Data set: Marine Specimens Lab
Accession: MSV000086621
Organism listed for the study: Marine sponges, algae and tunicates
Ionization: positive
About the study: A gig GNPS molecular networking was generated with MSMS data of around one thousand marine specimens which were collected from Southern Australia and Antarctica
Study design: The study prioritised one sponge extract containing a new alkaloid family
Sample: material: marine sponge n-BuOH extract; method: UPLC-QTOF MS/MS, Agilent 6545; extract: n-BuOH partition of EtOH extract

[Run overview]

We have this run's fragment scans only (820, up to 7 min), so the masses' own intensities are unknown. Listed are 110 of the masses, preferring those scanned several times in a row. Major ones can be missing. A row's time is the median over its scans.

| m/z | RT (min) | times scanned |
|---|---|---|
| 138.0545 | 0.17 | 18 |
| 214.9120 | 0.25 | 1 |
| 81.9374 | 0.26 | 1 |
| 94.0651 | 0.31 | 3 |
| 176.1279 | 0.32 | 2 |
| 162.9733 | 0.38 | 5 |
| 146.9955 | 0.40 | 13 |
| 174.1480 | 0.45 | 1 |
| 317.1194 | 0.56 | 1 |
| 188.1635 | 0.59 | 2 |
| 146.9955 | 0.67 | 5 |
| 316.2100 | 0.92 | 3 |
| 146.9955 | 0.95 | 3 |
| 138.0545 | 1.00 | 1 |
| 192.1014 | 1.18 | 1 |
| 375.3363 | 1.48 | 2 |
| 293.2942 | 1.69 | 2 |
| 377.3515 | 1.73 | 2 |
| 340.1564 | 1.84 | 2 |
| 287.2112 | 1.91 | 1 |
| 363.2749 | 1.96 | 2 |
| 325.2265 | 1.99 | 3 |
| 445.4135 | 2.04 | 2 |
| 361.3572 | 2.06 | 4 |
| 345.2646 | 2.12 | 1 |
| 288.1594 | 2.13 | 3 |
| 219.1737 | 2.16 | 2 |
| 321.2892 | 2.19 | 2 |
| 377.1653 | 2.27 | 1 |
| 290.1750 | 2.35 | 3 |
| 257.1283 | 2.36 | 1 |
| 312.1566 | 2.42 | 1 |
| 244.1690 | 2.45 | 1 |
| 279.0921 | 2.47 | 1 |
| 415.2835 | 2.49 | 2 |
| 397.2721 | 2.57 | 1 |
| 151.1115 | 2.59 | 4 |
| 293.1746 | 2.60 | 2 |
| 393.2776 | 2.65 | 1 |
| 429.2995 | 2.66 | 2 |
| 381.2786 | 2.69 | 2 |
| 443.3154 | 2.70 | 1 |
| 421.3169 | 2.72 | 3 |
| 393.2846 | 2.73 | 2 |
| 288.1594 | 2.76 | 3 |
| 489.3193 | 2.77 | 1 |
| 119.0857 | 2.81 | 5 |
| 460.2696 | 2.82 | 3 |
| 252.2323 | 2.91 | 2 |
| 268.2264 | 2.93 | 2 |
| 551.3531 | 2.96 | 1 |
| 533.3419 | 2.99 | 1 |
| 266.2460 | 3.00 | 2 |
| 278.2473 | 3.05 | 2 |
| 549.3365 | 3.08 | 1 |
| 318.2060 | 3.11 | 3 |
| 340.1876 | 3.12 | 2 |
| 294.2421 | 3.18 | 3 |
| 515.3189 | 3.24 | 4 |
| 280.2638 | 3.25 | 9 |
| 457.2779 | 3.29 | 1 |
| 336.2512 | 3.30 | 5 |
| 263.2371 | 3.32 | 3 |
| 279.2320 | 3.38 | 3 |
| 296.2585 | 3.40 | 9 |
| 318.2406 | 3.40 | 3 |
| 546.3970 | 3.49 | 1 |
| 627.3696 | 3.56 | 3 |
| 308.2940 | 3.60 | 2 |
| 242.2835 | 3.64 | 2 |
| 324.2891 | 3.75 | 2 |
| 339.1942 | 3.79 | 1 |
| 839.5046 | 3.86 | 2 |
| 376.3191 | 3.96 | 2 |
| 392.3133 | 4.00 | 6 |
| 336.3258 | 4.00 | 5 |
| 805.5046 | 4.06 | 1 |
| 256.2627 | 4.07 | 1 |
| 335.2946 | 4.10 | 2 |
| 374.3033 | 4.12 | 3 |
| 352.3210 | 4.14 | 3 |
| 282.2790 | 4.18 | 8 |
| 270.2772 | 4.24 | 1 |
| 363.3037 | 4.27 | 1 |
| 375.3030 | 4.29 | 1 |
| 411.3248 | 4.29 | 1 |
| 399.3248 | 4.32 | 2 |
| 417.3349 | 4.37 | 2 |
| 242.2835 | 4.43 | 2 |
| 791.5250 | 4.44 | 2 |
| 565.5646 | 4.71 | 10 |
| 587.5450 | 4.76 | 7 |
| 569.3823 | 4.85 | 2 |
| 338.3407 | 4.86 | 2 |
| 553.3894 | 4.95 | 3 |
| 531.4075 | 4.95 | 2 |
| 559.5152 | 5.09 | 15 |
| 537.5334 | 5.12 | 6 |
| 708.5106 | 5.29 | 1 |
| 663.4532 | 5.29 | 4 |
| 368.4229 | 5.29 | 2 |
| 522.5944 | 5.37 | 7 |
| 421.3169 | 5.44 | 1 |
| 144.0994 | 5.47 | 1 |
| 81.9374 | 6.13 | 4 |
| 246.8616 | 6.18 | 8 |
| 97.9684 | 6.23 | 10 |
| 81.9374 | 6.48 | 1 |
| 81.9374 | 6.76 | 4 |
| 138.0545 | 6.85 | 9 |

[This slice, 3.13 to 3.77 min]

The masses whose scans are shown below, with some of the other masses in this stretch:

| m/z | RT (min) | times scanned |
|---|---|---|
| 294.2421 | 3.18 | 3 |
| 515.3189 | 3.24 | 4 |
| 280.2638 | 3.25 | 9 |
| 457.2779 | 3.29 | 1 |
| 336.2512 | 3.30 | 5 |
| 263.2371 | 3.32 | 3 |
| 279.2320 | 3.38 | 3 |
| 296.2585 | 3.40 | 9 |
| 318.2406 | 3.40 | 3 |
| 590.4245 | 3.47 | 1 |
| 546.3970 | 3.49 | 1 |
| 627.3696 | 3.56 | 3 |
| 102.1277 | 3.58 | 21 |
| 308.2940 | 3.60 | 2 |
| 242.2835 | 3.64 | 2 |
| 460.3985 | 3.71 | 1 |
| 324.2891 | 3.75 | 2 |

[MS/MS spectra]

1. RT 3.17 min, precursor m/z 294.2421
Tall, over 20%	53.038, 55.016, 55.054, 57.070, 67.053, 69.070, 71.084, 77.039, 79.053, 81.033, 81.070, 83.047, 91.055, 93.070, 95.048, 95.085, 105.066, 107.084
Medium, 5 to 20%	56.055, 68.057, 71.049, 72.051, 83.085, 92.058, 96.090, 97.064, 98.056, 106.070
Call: Composition C18H32NO2+; not identified further. Confidence 0.99.
Peaks: 53.038: C4H5+; 55.054: C4H7+; 57.070: C4H9+; 67.053: C5H7+; 69.070: C5H9+; 71.049: C4H7O+; 77.039: C6H5+; 79.053: C6H7+; 81.033: C5H5O+; 81.070: C6H9+; 83.085: C6H11+; 91.055: C7H7+; 93.070: C7H9+; 95.048: C6H7O+; 95.085: C7H11+; 97.064: C6H9O+

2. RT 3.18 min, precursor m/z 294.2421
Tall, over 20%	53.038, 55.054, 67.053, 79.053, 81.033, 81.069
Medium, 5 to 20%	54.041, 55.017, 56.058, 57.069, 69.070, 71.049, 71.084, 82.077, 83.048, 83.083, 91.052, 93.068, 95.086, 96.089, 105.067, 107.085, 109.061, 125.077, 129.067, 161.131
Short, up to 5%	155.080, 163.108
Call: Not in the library, but it fragments like N-(2-methylpropyl)dodeca-2,4-dienamide (CCCCCCCC=CC=CC(O)=NCC(C)C) offset by +42.0106 = +C2H2O. That gives C18H31NO2 ([M+H]+). The link is tentative.
Peaks: 53.038: C4H5+; 55.017: C3H3O+; 55.054: C4H7+; 57.069: C4H9+; 67.053: C5H7+; 69.070: C5H9+; 79.053: C6H7+; 81.033: C5H5O+; 81.069: C6H9+; 83.048: C5H7O+; 95.086: C7H11+; 107.085: C8H11+

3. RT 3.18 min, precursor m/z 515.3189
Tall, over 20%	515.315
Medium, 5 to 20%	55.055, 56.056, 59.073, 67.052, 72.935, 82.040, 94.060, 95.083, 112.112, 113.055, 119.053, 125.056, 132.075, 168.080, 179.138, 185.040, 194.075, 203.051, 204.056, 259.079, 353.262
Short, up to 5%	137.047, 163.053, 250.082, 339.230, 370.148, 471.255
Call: Low-mass fragments fit 112.112 C7H14N+, 55.055 C4H7+. Formula: undetermined. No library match.

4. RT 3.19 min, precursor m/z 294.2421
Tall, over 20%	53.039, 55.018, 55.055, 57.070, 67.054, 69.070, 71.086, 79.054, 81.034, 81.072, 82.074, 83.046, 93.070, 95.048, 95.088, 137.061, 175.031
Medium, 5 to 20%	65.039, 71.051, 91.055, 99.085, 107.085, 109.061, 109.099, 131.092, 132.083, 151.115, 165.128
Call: C18H32NO2+; most likely C18H31NO2 as [M+H]+. No structure assigned. Confidence 0.75.
Peaks: 53.039: C4H5+; 55.018: C3H3O+; 55.055: C4H7+; 57.070: C4H9+; 65.039: C5H5+; 67.054: C5H7+; 69.070: C5H9+; 71.086: C5H11+; 79.054: C6H7+; 81.034: C5H5O+; 91.055: C7H7+; 93.070: C7H9+; 95.048: C6H7O+; 107.085: C8H11+; 137.061: C8H9O2+; 165.128: C11H17O+

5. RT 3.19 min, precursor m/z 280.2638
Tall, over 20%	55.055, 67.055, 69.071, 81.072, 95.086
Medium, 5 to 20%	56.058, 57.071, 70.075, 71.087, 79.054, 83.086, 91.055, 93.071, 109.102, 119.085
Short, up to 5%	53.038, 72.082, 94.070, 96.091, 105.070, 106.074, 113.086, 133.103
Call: Composition C18H34NO+; not identified further. Confidence 1.00.
Peaks: 55.055: C4H7+; 57.071: C4H9+; 67.055: C5H7+; 69.071: C5H9+; 79.054: C6H7+; 83.086: C6H11+; 91.055: C7H7+; 93.071: C7H9+; 95.086: C7H11+; 105.070: C8H9+; 109.102: C8H13+; 119.085: C9H11+

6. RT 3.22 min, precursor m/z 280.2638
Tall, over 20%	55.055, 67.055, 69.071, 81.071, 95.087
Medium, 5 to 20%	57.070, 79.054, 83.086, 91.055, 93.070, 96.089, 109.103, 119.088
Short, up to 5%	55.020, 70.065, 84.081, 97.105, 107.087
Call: Composition C18H34NO+; not identified further. Confidence 1.00.
Peaks: 55.055: C4H7+; 57.070: C4H9+; 67.055: C5H7+; 69.071: C5H9+; 70.065: C4H8N+; 79.054: C6H7+; 81.071: C6H9+; 83.086: C6H11+; 91.055: C7H7+; 93.070: C7H9+

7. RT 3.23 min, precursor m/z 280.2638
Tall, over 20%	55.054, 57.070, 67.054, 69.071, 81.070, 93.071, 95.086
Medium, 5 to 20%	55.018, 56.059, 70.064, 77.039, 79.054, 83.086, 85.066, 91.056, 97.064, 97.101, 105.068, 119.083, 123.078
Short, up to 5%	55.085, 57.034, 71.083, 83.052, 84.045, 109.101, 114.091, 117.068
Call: Composition C18H34NO+; not identified further. Confidence 1.00.
Peaks: 55.018: C3H3O+; 55.054: C4H7+; 57.034: C3H5O+; 57.070: C4H9+; 67.054: C5H7+; 69.071: C5H9+; 70.064: C4H8N+; 77.039: C6H5+; 79.054: C6H7+; 81.070: C6H9+; 83.086: C6H11+; 85.066: C5H9O+; 93.071: C7H9+; 95.086: C7H11+; 97.064: C6H9O+; 97.101: C7H13+; 114.091: C6H12NO+

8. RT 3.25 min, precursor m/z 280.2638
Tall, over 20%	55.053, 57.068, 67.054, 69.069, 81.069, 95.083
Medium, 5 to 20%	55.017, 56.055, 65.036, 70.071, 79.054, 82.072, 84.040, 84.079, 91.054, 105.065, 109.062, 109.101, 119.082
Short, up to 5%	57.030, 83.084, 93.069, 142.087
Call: Composition C18H34NO+; not identified further. Confidence 1.00.
Peaks: 55.017: C3H3O+; 55.053: C4H7+; 57.068: C4H9+; 67.054: C5H7+; 69.069: C5H9+; 79.054: C6H7+; 81.069: C6H9+; 91.054: C7H7+; 109.101: C8H13+

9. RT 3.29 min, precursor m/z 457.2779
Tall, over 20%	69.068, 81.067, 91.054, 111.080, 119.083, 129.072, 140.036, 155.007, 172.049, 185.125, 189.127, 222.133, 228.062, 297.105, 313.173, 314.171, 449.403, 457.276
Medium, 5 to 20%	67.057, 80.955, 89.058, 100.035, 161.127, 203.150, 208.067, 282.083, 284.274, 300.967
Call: Composition C22H42NaO8+; not identified further. Another ion of the same compound would help confirm this. Much of the strong signal is not assigned to this ion.

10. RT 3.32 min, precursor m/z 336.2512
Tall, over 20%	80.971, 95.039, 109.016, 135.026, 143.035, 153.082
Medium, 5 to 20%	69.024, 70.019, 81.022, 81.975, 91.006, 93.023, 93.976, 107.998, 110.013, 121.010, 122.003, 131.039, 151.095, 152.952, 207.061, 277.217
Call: Ion formula probably C20H34NO3+. Another ion of the same compound would help confirm this. Much of the strong signal is not assigned to this ion.

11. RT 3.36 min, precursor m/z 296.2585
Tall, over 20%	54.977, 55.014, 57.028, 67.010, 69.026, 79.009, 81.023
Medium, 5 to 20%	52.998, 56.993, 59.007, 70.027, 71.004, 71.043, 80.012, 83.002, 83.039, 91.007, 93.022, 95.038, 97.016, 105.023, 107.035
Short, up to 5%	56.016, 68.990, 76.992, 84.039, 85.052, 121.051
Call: Composition C18H34NO2+; not identified further. This scan alone may not settle the call. Much of the strong signal is not assigned to this ion.

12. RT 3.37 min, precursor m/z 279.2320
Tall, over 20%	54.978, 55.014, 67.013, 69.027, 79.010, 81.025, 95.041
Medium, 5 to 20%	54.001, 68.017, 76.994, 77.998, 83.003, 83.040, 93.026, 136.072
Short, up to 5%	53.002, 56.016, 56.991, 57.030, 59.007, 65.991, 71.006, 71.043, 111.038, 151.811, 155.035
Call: Composition C18H31O2+; not identified further. This scan alone may not settle the call. Much of the strong signal is not assigned to this ion.

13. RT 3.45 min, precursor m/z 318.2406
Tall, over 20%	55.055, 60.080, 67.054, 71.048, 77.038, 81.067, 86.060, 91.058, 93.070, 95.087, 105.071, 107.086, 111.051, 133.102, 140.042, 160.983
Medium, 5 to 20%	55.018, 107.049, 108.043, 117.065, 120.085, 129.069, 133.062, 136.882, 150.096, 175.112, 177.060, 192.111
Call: Composition C18H33NNaO2+; not identified further. Another ion of the same compound would help confirm this. Confidence 0.97.
Peaks: 55.018: C3H3O+; 55.055: C4H7+; 60.080: C3H10N+; 67.054: C5H7+; 71.048: C4H7O+; 77.038: C6H5+; 86.060: C4H8NO+; 93.070: C7H9+; 105.071: C8H9+; 107.049: C7H7O+; 107.086: C8H11+; 129.069: C10H9+; 133.062: C7H10NaO+; 133.102: C10H13+

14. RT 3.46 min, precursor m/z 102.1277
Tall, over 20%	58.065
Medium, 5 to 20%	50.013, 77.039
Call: C6H16N+; most likely C6H15N as [M+H]+. No structure assigned. Confidence 0.97.
Structure candidates for C6H15N [M+H]+, most likely first: Triethylamine, CCN(CC)CC: 0.38; 1,3-Dimethylbutylamine, CC(C)CC(C)N: 0.08; Dipropylamine, CCCNCCC: 0.08; other: 0.46
Peaks: 58.065: C3H8N+ (loss of C3H8)

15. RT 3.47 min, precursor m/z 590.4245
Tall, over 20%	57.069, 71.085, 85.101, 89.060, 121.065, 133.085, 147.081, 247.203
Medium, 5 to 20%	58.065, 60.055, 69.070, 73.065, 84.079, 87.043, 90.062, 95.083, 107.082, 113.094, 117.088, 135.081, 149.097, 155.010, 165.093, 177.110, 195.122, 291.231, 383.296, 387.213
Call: C31H60NO9+; most likely C31H56O9 as [M+NH4]+. No structure assigned. Confidence 0.85.
Structure candidates for C31H56O9 [M+NH4]+, most likely first: CCCCCCCCCc1ccc(OCCOCCOCCOCCOCCOCCOCCOCCO)cc1: 0.48; CCCCCCCCCc1ccccc1OCCOCCOCCOCCOCCOCCOCCOCCO: 0.04; CC(C)CCCCCCc1cccc(OCCOCCOCCOCCOCCOCCOCCOCCO)c1: 0.04; CCCCCCC(C)(C)c1ccc(OCCOCCOCCOCCOCCOCCOCCOCCO)cc1: 0.03; other: 0.41
Peaks: 57.069: C4H9+; 69.070: C5H9+; 71.085: C5H11+; 73.065: C4H9O+; 85.101: C6H13+; 87.043: C4H7O2+; 121.065: C8H9O+; 135.081: C9H11O+; 147.081: C10H11O+; 149.097: C10H13O+; 195.122: C8H19O5+; 291.231: C19H31O2+

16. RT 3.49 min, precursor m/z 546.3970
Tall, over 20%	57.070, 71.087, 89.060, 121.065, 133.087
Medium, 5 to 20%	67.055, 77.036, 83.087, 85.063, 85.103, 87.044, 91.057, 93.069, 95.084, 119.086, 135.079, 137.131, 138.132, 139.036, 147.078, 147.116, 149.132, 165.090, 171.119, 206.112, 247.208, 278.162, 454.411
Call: C29H56NO8+; most likely C29H52O8 as [M+NH4]+. No structure assigned. Confidence 0.91. Likely class: Phenol ethers.
Structure candidates for C29H52O8 [M+NH4]+, most likely first: CCCCCCCCCc1ccc(OCCOCCOCCOCCOCCOCCOCCO)cc1: 0.55; CCCCCCC(C)(C)c1ccc(OCCOCCOCCOCCOCCOCCOCCO)cc1: 0.09; CCC(C)CCC(CC)c1ccc(OCCOCCOCCOCCOCCOCCOCCO)cc1: 0.04; other: 0.32
Peaks: 57.070: C4H9+; 67.055: C5H7+; 71.087: C5H11+; 85.063: C5H9O+; 87.044: C4H7O2+; 93.069: C7H9+; 95.084: C7H11+; 119.086: C9H11+; 121.065: C8H9O+; 135.079: C9H11O+; 147.116: C11H15+; 149.132: C11H17+; 165.090: C10H13O2+; 278.162: C12H24NO6+

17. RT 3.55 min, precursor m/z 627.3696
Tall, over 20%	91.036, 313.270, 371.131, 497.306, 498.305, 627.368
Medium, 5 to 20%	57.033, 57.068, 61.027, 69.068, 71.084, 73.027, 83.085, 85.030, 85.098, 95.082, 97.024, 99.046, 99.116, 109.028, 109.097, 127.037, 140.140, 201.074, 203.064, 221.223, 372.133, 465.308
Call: Low-mass fragments fit 99.116 C7H15+, 83.085 C6H11+, 73.027 C3H5O2+, 71.084 C5H11+, 61.027 C2H5O2+, 57.033 C3H5O+. Formula: undetermined. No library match.

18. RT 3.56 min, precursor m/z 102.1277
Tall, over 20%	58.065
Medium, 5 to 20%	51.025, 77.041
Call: C6H16N+; most likely C6H15N as [M+H]+. No structure assigned. Confidence 0.92.
Structure candidates, most likely first: Triethylamine, CCN(CC)CC as [M+H]+: 0.40; trimethyl(propyl)azanium, CCC[N+](C)(C)C as [M]+: 0.22; N,N-dimethylbutylamine, CCCCN(C)C as [M+H]+: 0.05; diethyl(dimethyl)azanium, CC[N+](C)(C)CC as [M]+: 0.04; other: 0.29
Peaks: 58.065: C3H8N+ (loss of C3H8)

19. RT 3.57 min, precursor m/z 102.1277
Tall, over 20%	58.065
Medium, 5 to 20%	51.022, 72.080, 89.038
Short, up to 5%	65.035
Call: C6H16N+; most likely C6H15N as [M+H]+. No structure assigned. Confidence 0.98. Likely class: Organonitrogen compounds.
Structure candidates for C6H15N [M+H]+, most likely first: Triethylamine, CCN(CC)CC: 0.38; Dipropylamine, CCCNCCC: 0.09; hexylamine, CCCCCCN: 0.07; other: 0.46
Peaks: 58.065: C3H8N+ (loss of C3H8); 72.080: C4H10N+ (loss of C2H6)

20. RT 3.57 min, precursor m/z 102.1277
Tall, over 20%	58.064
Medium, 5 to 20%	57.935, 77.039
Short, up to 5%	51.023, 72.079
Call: C6H16N+; most likely C6H15N as [M+H]+. No structure assigned. Confidence 0.98.
Structure candidates for C6H15N [M+H]+, most likely first: Triethylamine, CCN(CC)CC: 0.35; Dipropylamine, CCCNCCC: 0.04; N,N-dimethylbutylamine, CCCCN(C)C: 0.04; other: 0.57
Peaks: 58.064: C3H8N+ (loss of C3H8)

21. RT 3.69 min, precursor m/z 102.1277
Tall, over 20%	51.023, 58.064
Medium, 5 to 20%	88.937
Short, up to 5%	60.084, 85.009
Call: C6H16N+; most likely C6H15N as [M+H]+. No structure assigned. Confidence 0.98.
Structure candidates for C6H15N [M+H]+, most likely first: Triethylamine, CCN(CC)CC: 0.35; 1,3-Dimethylbutylamine, CC(C)CC(C)N: 0.13; 4-methylpentan-1-amine, CC(C)CCCN: 0.10; N,N-dimethylbutylamine, CCCCN(C)C: 0.06; other: 0.36
Peaks: 58.064: C3H8N+ (loss of C3H8)

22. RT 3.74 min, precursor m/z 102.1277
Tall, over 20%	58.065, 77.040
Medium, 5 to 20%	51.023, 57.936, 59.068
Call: C6H16N+; most likely C6H15N as [M+H]+. No structure assigned. Confidence 0.95.
Structure candidates for C6H15N [M+H]+, most likely first: Triethylamine, CCN(CC)CC: 0.38; 1,3-Dimethylbutylamine, CC(C)CC(C)N: 0.10; N,N-dimethylbutylamine, CCCCN(C)C: 0.08; other: 0.44
Peaks: 58.065: C3H8N+ (loss of C3H8)

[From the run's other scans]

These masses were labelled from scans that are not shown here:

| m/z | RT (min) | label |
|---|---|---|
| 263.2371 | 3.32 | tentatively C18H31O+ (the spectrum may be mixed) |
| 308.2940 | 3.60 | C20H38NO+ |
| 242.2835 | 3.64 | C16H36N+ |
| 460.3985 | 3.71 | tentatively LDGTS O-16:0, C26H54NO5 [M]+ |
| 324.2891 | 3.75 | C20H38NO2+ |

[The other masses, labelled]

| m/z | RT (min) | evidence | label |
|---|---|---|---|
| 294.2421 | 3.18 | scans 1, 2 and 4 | probably C18H31NO2 [M+H]+ |
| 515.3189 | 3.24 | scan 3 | unknown |
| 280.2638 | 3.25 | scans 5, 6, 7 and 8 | C18H34NO+ |
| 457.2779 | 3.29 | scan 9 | probably C22H42NaO8+ (the spectrum may be mixed) |
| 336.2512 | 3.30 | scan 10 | tentatively C20H34NO3+ (the spectrum may be mixed) |
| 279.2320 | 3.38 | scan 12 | probably C18H31O2+ (the spectrum may be mixed) |
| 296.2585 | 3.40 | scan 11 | probably C18H34NO2+ (the spectrum may be mixed) |
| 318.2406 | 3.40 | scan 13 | probably C18H33NNaO2+ |
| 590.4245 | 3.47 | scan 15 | probably C31H56O9 [M+NH4]+ |
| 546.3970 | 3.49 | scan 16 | probably C29H52O8 [M+NH4]+ |
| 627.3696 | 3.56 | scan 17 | unknown |
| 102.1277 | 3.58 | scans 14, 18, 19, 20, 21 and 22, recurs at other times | probably C6H15N [M+H]+ (perhaps background, or a peak's tail) |